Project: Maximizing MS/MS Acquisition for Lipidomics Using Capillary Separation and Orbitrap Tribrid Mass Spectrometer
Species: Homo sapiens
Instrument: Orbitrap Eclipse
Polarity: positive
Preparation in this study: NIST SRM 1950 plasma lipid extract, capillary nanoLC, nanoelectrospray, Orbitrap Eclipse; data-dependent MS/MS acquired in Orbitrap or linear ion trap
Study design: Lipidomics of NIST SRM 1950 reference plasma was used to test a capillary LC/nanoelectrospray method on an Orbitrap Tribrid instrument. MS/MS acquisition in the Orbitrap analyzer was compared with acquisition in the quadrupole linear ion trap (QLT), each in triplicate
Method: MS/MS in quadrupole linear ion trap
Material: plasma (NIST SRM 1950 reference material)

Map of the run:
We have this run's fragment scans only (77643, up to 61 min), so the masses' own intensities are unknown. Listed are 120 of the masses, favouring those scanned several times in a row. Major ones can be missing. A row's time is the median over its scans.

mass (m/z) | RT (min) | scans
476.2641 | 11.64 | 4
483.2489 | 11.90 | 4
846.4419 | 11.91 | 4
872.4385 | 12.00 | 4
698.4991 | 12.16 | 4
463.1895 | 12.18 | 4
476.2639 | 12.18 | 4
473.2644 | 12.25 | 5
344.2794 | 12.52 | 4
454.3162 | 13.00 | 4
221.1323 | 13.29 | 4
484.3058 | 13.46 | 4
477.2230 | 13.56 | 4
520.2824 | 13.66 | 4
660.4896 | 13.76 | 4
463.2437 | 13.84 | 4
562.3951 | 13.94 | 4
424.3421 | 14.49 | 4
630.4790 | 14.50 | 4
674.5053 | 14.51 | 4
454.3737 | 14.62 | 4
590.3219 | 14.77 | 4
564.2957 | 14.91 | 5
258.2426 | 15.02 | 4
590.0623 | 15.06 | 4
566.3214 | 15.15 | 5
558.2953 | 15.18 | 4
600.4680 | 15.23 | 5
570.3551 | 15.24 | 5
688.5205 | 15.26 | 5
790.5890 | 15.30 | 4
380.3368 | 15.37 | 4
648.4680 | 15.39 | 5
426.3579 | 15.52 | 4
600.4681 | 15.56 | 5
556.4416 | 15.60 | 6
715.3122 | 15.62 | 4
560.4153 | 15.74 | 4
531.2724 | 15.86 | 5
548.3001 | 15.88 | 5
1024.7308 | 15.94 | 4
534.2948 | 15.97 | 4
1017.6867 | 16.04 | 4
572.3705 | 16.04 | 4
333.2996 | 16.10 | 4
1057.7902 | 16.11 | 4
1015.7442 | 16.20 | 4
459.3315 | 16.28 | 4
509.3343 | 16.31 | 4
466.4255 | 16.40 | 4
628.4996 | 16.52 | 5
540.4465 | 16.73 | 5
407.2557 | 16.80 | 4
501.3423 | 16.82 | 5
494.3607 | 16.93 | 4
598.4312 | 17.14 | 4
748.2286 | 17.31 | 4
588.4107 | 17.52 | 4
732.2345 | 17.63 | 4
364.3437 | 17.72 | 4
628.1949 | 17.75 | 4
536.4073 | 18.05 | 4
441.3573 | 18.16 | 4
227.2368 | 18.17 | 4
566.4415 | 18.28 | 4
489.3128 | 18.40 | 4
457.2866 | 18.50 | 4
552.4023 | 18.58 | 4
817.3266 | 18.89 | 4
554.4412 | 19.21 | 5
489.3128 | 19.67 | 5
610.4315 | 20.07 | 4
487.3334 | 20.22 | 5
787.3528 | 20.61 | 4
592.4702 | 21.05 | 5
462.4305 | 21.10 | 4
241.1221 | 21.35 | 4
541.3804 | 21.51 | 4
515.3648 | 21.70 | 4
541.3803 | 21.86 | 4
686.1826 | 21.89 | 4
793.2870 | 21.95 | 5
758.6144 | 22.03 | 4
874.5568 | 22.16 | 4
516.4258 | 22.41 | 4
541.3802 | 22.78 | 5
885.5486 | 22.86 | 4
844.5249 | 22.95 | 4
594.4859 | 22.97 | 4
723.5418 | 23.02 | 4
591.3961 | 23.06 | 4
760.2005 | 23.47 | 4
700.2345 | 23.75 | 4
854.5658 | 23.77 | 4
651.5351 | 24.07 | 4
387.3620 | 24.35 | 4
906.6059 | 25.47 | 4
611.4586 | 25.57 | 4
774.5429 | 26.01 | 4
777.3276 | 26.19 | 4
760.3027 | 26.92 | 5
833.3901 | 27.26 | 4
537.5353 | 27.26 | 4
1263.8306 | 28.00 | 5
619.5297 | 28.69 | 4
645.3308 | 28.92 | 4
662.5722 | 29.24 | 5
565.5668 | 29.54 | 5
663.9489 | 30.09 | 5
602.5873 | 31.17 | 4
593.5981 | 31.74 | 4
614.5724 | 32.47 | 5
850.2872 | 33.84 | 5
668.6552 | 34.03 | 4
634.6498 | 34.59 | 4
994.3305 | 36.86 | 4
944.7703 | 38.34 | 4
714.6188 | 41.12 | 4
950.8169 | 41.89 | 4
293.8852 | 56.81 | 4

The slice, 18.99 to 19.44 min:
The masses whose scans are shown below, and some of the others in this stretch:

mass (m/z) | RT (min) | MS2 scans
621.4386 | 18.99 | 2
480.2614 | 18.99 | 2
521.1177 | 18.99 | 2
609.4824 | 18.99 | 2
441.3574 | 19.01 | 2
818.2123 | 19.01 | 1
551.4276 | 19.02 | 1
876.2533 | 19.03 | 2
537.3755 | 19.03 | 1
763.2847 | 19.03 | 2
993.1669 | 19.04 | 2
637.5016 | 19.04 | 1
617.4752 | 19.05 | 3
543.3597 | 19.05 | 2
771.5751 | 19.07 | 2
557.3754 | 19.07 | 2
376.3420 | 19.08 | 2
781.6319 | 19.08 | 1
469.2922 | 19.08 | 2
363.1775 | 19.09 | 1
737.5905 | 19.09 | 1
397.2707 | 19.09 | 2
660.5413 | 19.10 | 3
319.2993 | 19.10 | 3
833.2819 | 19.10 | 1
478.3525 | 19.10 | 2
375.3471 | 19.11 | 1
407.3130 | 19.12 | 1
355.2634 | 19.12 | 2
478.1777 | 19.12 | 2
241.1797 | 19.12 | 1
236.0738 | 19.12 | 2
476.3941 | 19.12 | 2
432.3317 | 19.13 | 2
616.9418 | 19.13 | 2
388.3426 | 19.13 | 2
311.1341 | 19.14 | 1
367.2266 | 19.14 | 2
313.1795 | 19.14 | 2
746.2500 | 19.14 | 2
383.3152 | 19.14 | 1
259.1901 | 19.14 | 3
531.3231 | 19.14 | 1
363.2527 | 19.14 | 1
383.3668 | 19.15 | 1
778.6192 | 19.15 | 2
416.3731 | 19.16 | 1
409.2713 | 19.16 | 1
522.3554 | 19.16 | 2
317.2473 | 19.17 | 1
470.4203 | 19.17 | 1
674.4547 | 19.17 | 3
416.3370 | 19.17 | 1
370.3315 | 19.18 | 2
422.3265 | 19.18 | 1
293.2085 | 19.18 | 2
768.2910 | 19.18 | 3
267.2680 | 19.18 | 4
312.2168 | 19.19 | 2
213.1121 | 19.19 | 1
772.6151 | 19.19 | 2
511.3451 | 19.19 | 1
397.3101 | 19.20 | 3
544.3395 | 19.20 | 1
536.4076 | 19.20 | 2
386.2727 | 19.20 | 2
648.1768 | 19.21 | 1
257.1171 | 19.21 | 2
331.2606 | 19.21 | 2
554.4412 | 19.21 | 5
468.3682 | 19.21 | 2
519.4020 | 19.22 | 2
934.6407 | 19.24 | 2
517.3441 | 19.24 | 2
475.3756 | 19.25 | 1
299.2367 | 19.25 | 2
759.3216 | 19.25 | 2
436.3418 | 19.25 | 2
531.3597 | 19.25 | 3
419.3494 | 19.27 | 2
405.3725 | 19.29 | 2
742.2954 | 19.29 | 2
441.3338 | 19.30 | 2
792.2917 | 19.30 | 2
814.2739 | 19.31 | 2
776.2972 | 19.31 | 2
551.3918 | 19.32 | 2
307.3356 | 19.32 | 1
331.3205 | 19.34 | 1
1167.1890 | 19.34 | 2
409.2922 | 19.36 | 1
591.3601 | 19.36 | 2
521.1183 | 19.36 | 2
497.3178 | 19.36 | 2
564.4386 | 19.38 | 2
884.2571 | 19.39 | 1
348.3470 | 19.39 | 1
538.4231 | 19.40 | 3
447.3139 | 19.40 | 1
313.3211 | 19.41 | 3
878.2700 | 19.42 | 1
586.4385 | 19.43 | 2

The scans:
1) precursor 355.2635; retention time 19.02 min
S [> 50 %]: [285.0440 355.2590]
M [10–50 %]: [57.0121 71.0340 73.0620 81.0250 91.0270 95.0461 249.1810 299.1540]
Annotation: Not annotated.

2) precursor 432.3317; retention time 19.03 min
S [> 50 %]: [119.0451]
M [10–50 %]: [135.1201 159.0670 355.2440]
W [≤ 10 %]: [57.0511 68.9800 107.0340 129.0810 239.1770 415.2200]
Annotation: Composition C23H46NO6+; not identified further. A better scan would help confirm this. Some main peaks are unassigned, so the spectrum may be mixed.

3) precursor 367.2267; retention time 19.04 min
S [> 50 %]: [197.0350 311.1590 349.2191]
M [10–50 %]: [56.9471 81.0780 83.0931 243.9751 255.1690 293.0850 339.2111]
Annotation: Tentative composition C24H31O3+.

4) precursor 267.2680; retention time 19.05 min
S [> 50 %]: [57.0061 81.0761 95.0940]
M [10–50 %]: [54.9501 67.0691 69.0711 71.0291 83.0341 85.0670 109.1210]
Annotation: Composition C18H35O+; not identified further. A better scan would help confirm this. Some main peaks are unassigned, so the spectrum may be mixed.

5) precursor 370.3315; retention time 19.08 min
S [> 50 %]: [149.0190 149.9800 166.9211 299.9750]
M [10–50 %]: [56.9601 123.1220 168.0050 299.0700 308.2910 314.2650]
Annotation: Tentative composition C22H44NO3+. Some main peaks are unassigned, so the spectrum may be mixed.

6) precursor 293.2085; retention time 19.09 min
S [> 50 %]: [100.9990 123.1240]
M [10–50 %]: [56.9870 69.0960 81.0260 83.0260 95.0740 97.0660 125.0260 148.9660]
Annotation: Unassigned.

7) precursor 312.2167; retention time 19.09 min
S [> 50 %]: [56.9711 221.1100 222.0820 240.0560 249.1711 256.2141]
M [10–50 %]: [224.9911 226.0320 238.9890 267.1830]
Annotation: Tentative composition C17H30NO4+. Some main peaks are unassigned, so the spectrum may be mixed.

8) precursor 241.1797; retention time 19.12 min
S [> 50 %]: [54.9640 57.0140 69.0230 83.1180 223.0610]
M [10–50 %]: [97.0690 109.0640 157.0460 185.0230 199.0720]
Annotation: Tentative composition C14H25O3+. This ion alone may not settle the call. Some main peaks are unassigned, so the spectrum may be mixed.

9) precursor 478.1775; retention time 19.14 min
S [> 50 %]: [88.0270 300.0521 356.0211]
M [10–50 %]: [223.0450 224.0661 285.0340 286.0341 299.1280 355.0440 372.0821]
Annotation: Likely siloxane background ion. A better scan would help confirm this. (p = 0.93)

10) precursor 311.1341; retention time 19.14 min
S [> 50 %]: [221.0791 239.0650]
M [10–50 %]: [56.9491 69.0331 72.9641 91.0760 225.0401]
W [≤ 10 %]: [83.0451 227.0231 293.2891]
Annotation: Likely siloxane background ion. A better scan would help confirm this. (p = 0.93)

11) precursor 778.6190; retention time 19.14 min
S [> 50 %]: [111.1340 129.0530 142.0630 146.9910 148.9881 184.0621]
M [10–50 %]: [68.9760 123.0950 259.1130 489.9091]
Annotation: Tentative composition C46H84NO8+. This ion alone may not settle the call. Some main peaks are unassigned, so the spectrum may be mixed.

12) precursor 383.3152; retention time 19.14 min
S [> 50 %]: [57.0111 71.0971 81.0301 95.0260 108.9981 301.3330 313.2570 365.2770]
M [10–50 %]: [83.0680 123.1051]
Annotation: No annotation.

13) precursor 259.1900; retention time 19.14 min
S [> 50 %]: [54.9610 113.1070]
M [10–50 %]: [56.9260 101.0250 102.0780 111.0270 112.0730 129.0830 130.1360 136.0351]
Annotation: Tentative composition C14H27O4+. A better scan would help confirm this. Some main peaks are unassigned, so the spectrum may be mixed.

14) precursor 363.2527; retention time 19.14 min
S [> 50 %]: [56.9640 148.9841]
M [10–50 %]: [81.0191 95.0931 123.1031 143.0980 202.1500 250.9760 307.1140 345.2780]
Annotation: Tentative composition C22H35O4+. Some main peaks are unassigned, so the spectrum may be mixed.

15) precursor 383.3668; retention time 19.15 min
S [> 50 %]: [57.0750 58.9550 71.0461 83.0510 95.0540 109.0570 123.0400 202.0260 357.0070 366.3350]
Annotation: No annotation.

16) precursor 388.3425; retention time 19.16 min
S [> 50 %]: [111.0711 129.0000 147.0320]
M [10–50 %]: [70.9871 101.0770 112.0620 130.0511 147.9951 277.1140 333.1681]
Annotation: Composition C22H46NO4+; not identified further. A better scan would help confirm this. Some main peaks are unassigned, so the spectrum may be mixed.

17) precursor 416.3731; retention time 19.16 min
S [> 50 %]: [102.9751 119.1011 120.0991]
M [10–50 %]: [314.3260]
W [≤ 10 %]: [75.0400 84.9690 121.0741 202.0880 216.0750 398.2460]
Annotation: Tentative composition C24H50NO4+. Some main peaks are unassigned, so the spectrum may be mixed.

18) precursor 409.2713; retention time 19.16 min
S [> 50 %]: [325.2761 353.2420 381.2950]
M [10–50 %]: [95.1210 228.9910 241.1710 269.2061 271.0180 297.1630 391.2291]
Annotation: Tentative composition C22H42KO4+. This ion alone may not settle the call.

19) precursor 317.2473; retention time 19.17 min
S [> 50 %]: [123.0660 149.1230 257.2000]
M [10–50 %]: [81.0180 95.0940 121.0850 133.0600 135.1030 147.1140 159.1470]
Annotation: Tentative composition C21H33O2+. Some main peaks are unassigned, so the spectrum may be mixed.

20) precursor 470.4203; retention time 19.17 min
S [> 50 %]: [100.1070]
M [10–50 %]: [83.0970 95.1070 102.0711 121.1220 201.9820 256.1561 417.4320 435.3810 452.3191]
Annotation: Tentative composition C28H56NO4+.

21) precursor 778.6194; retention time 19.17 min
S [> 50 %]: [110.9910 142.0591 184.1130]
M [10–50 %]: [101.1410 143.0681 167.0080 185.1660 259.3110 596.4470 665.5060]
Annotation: Tentative composition C46H84NO8+. This ion alone may not settle the call. Some main peaks are unassigned, so the spectrum may be mixed.

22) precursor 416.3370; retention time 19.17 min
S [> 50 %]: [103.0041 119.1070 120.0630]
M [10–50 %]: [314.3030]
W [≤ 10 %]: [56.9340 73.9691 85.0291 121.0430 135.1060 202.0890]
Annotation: Tentative composition C23H46NO5+.

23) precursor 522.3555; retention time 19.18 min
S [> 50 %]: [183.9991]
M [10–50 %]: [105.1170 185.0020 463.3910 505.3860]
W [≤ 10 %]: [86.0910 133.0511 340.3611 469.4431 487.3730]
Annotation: Tentative composition C26H53NO7P+. (p = 0.66).
Peak formulas, by exact mass: 183.9991 C3H7NO6P+

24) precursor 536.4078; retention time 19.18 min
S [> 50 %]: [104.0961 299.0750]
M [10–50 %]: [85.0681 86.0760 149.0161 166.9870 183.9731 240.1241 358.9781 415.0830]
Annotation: Composition C28H59NO6P+; not identified further. A better scan would help confirm this.

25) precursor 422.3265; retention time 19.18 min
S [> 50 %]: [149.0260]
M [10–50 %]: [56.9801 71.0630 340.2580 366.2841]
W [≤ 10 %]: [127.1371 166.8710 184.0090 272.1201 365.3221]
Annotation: Tentative composition C25H44NO4+.

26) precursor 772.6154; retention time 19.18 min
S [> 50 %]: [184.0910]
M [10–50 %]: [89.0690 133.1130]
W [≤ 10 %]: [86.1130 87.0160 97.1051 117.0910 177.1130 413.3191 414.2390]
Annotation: Tentative composition C40H86NO12+. A better scan would help confirm this. Some main peaks are unassigned, so the spectrum may be mixed.

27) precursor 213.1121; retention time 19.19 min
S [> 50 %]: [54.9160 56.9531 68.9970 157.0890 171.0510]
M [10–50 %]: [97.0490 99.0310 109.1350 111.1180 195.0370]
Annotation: Tentative composition C11H17O4+. Some main peaks are unassigned, so the spectrum may be mixed.

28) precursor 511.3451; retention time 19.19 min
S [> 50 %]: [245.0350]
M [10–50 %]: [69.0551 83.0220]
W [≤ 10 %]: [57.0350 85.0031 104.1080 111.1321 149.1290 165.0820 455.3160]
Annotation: Composition C29H51O5S+; not identified further. A better scan would help confirm this. Some main peaks are unassigned, so the spectrum may be mixed.

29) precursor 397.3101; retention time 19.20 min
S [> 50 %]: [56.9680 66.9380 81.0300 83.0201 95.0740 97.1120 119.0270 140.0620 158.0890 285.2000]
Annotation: Unassigned.

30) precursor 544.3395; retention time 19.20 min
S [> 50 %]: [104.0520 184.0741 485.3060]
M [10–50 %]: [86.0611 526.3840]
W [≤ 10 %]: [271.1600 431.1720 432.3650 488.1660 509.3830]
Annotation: Tentative composition C28H51NO7P+. A better scan would help confirm this.

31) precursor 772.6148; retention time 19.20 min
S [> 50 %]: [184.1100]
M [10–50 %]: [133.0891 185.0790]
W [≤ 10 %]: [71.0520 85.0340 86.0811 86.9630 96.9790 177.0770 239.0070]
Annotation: Tentative composition C40H86NO12+. A better scan would help confirm this.

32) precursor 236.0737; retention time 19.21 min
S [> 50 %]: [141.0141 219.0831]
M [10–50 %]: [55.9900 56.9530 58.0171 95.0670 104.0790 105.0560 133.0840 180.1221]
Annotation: Tentative composition C12H14NO2S+. A better scan would help confirm this. Some main peaks are unassigned, so the spectrum may be mixed.

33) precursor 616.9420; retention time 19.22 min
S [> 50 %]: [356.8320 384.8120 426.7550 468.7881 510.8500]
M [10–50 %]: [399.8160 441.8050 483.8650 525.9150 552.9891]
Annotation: Likely inorganic or metal-containing ion. (p = 0.65)

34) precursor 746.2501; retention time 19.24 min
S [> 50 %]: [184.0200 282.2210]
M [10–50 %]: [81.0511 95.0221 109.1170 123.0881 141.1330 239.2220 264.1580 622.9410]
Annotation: Tentative composition C32H44NO19+. A better scan would help confirm this. (p = 0.79).
Peak formulas, by exact mass: 264.1580 C15H22NO3+ | 282.2210 C20H28N+

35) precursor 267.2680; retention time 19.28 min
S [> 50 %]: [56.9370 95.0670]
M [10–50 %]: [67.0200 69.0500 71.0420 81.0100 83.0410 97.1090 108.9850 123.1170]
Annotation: Tentative composition C18H35O+. Some main peaks are unassigned, so the spectrum may be mixed.

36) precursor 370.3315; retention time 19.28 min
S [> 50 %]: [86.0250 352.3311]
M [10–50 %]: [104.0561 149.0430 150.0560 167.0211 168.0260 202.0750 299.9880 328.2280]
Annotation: Tentative composition C22H44NO3+. Some main peaks are unassigned, so the spectrum may be mixed.

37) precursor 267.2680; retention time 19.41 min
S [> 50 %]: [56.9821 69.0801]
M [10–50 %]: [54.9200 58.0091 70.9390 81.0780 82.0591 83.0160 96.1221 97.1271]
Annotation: Composition C18H35O+; not identified further. A better scan would help confirm this. Some main peaks are unassigned, so the spectrum may be mixed.

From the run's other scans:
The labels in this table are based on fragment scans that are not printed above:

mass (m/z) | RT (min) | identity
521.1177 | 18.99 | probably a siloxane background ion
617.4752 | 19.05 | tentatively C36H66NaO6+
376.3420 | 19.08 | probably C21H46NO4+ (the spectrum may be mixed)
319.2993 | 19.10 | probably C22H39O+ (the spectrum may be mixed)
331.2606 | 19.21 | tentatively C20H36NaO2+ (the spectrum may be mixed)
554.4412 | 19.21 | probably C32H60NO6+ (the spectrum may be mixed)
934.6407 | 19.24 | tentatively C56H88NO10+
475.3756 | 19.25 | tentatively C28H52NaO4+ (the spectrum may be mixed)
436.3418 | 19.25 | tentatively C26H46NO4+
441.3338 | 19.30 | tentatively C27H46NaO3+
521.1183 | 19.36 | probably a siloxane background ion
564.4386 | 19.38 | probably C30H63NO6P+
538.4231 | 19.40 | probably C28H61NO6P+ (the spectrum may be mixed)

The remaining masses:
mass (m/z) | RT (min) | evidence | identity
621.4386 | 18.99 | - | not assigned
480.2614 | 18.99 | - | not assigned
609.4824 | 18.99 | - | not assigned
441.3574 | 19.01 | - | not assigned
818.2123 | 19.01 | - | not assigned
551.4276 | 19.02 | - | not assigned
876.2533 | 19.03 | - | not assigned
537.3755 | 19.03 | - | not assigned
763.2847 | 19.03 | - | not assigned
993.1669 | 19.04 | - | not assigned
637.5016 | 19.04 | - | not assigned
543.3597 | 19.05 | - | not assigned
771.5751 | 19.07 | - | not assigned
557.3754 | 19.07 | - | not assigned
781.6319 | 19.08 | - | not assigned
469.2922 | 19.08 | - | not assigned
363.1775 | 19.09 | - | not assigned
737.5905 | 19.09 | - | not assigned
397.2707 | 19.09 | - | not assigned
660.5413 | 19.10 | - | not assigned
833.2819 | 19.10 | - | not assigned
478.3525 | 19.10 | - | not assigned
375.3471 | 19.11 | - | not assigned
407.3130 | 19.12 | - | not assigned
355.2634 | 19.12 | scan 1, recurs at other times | not assigned (perhaps background, or a peak's tail)
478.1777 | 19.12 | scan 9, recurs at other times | probably a siloxane background ion (perhaps background, or a peak's tail)
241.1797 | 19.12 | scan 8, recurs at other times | tentatively C14H25O3+ (the spectrum may be mixed) (perhaps background, or a peak's tail)
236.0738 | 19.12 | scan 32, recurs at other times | tentatively C12H14NO2S+ (the spectrum may be mixed) (perhaps background, or a peak's tail)
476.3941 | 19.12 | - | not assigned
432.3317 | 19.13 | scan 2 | probably C23H46NO6+ (the spectrum may be mixed)
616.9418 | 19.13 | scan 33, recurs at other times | probably an inorganic or metal-containing ion (perhaps background, or a peak's tail)
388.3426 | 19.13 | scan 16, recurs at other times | probably C22H46NO4+ (the spectrum may be mixed) (perhaps background, or a peak's tail)
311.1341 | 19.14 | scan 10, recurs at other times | probably a siloxane background ion (perhaps background, or a peak's tail)
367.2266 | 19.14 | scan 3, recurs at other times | tentatively C24H31O3+ (perhaps background, or a peak's tail)
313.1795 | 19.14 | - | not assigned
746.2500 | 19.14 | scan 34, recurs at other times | tentatively C32H44NO19+ (perhaps background, or a peak's tail)
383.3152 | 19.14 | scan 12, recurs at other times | not assigned (perhaps background, or a peak's tail)
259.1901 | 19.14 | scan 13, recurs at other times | tentatively C14H27O4+ (the spectrum may be mixed) (perhaps background, or a peak's tail)
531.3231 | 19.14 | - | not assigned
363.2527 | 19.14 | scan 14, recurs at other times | tentatively C22H35O4+ (the spectrum may be mixed) (perhaps background, or a peak's tail)
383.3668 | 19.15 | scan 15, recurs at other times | not assigned (perhaps background, or a peak's tail)
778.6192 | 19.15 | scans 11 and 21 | tentatively C46H84NO8+ (the spectrum may be mixed)
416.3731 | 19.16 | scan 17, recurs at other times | tentatively C24H50NO4+ (the spectrum may be mixed) (perhaps background, or a peak's tail)
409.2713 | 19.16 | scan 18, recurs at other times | tentatively C22H42KO4+ (perhaps background, or a peak's tail)
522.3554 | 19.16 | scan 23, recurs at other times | tentatively C26H53NO7P+ (perhaps background, or a peak's tail)
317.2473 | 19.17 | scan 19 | tentatively C21H33O2+ (the spectrum may be mixed)
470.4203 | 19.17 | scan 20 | tentatively C28H56NO4+
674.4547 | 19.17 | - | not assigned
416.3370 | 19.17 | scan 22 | tentatively C23H46NO5+
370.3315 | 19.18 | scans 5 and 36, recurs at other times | tentatively C22H44NO3+ (the spectrum may be mixed) (perhaps background, or a peak's tail)
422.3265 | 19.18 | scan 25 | tentatively C25H44NO4+
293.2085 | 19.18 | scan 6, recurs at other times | not assigned (perhaps background, or a peak's tail)
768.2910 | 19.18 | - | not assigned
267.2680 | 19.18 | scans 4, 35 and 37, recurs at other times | probably C18H35O+ (the spectrum may be mixed) (perhaps background, or a peak's tail)
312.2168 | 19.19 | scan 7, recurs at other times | tentatively C17H30NO4+ (the spectrum may be mixed) (perhaps background, or a peak's tail)
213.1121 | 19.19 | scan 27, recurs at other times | tentatively C11H17O4+ (the spectrum may be mixed) (perhaps background, or a peak's tail)
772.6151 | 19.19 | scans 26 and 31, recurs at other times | tentatively C40H86NO12+ (the spectrum may be mixed) (perhaps background, or a peak's tail)
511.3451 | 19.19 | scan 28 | probably C29H51O5S+ (the spectrum may be mixed)
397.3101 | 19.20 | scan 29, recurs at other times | not assigned (perhaps background, or a peak's tail)
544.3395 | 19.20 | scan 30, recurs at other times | tentatively C28H51NO7P+ (perhaps background, or a peak's tail)
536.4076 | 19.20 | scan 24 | probably C28H59NO6P+
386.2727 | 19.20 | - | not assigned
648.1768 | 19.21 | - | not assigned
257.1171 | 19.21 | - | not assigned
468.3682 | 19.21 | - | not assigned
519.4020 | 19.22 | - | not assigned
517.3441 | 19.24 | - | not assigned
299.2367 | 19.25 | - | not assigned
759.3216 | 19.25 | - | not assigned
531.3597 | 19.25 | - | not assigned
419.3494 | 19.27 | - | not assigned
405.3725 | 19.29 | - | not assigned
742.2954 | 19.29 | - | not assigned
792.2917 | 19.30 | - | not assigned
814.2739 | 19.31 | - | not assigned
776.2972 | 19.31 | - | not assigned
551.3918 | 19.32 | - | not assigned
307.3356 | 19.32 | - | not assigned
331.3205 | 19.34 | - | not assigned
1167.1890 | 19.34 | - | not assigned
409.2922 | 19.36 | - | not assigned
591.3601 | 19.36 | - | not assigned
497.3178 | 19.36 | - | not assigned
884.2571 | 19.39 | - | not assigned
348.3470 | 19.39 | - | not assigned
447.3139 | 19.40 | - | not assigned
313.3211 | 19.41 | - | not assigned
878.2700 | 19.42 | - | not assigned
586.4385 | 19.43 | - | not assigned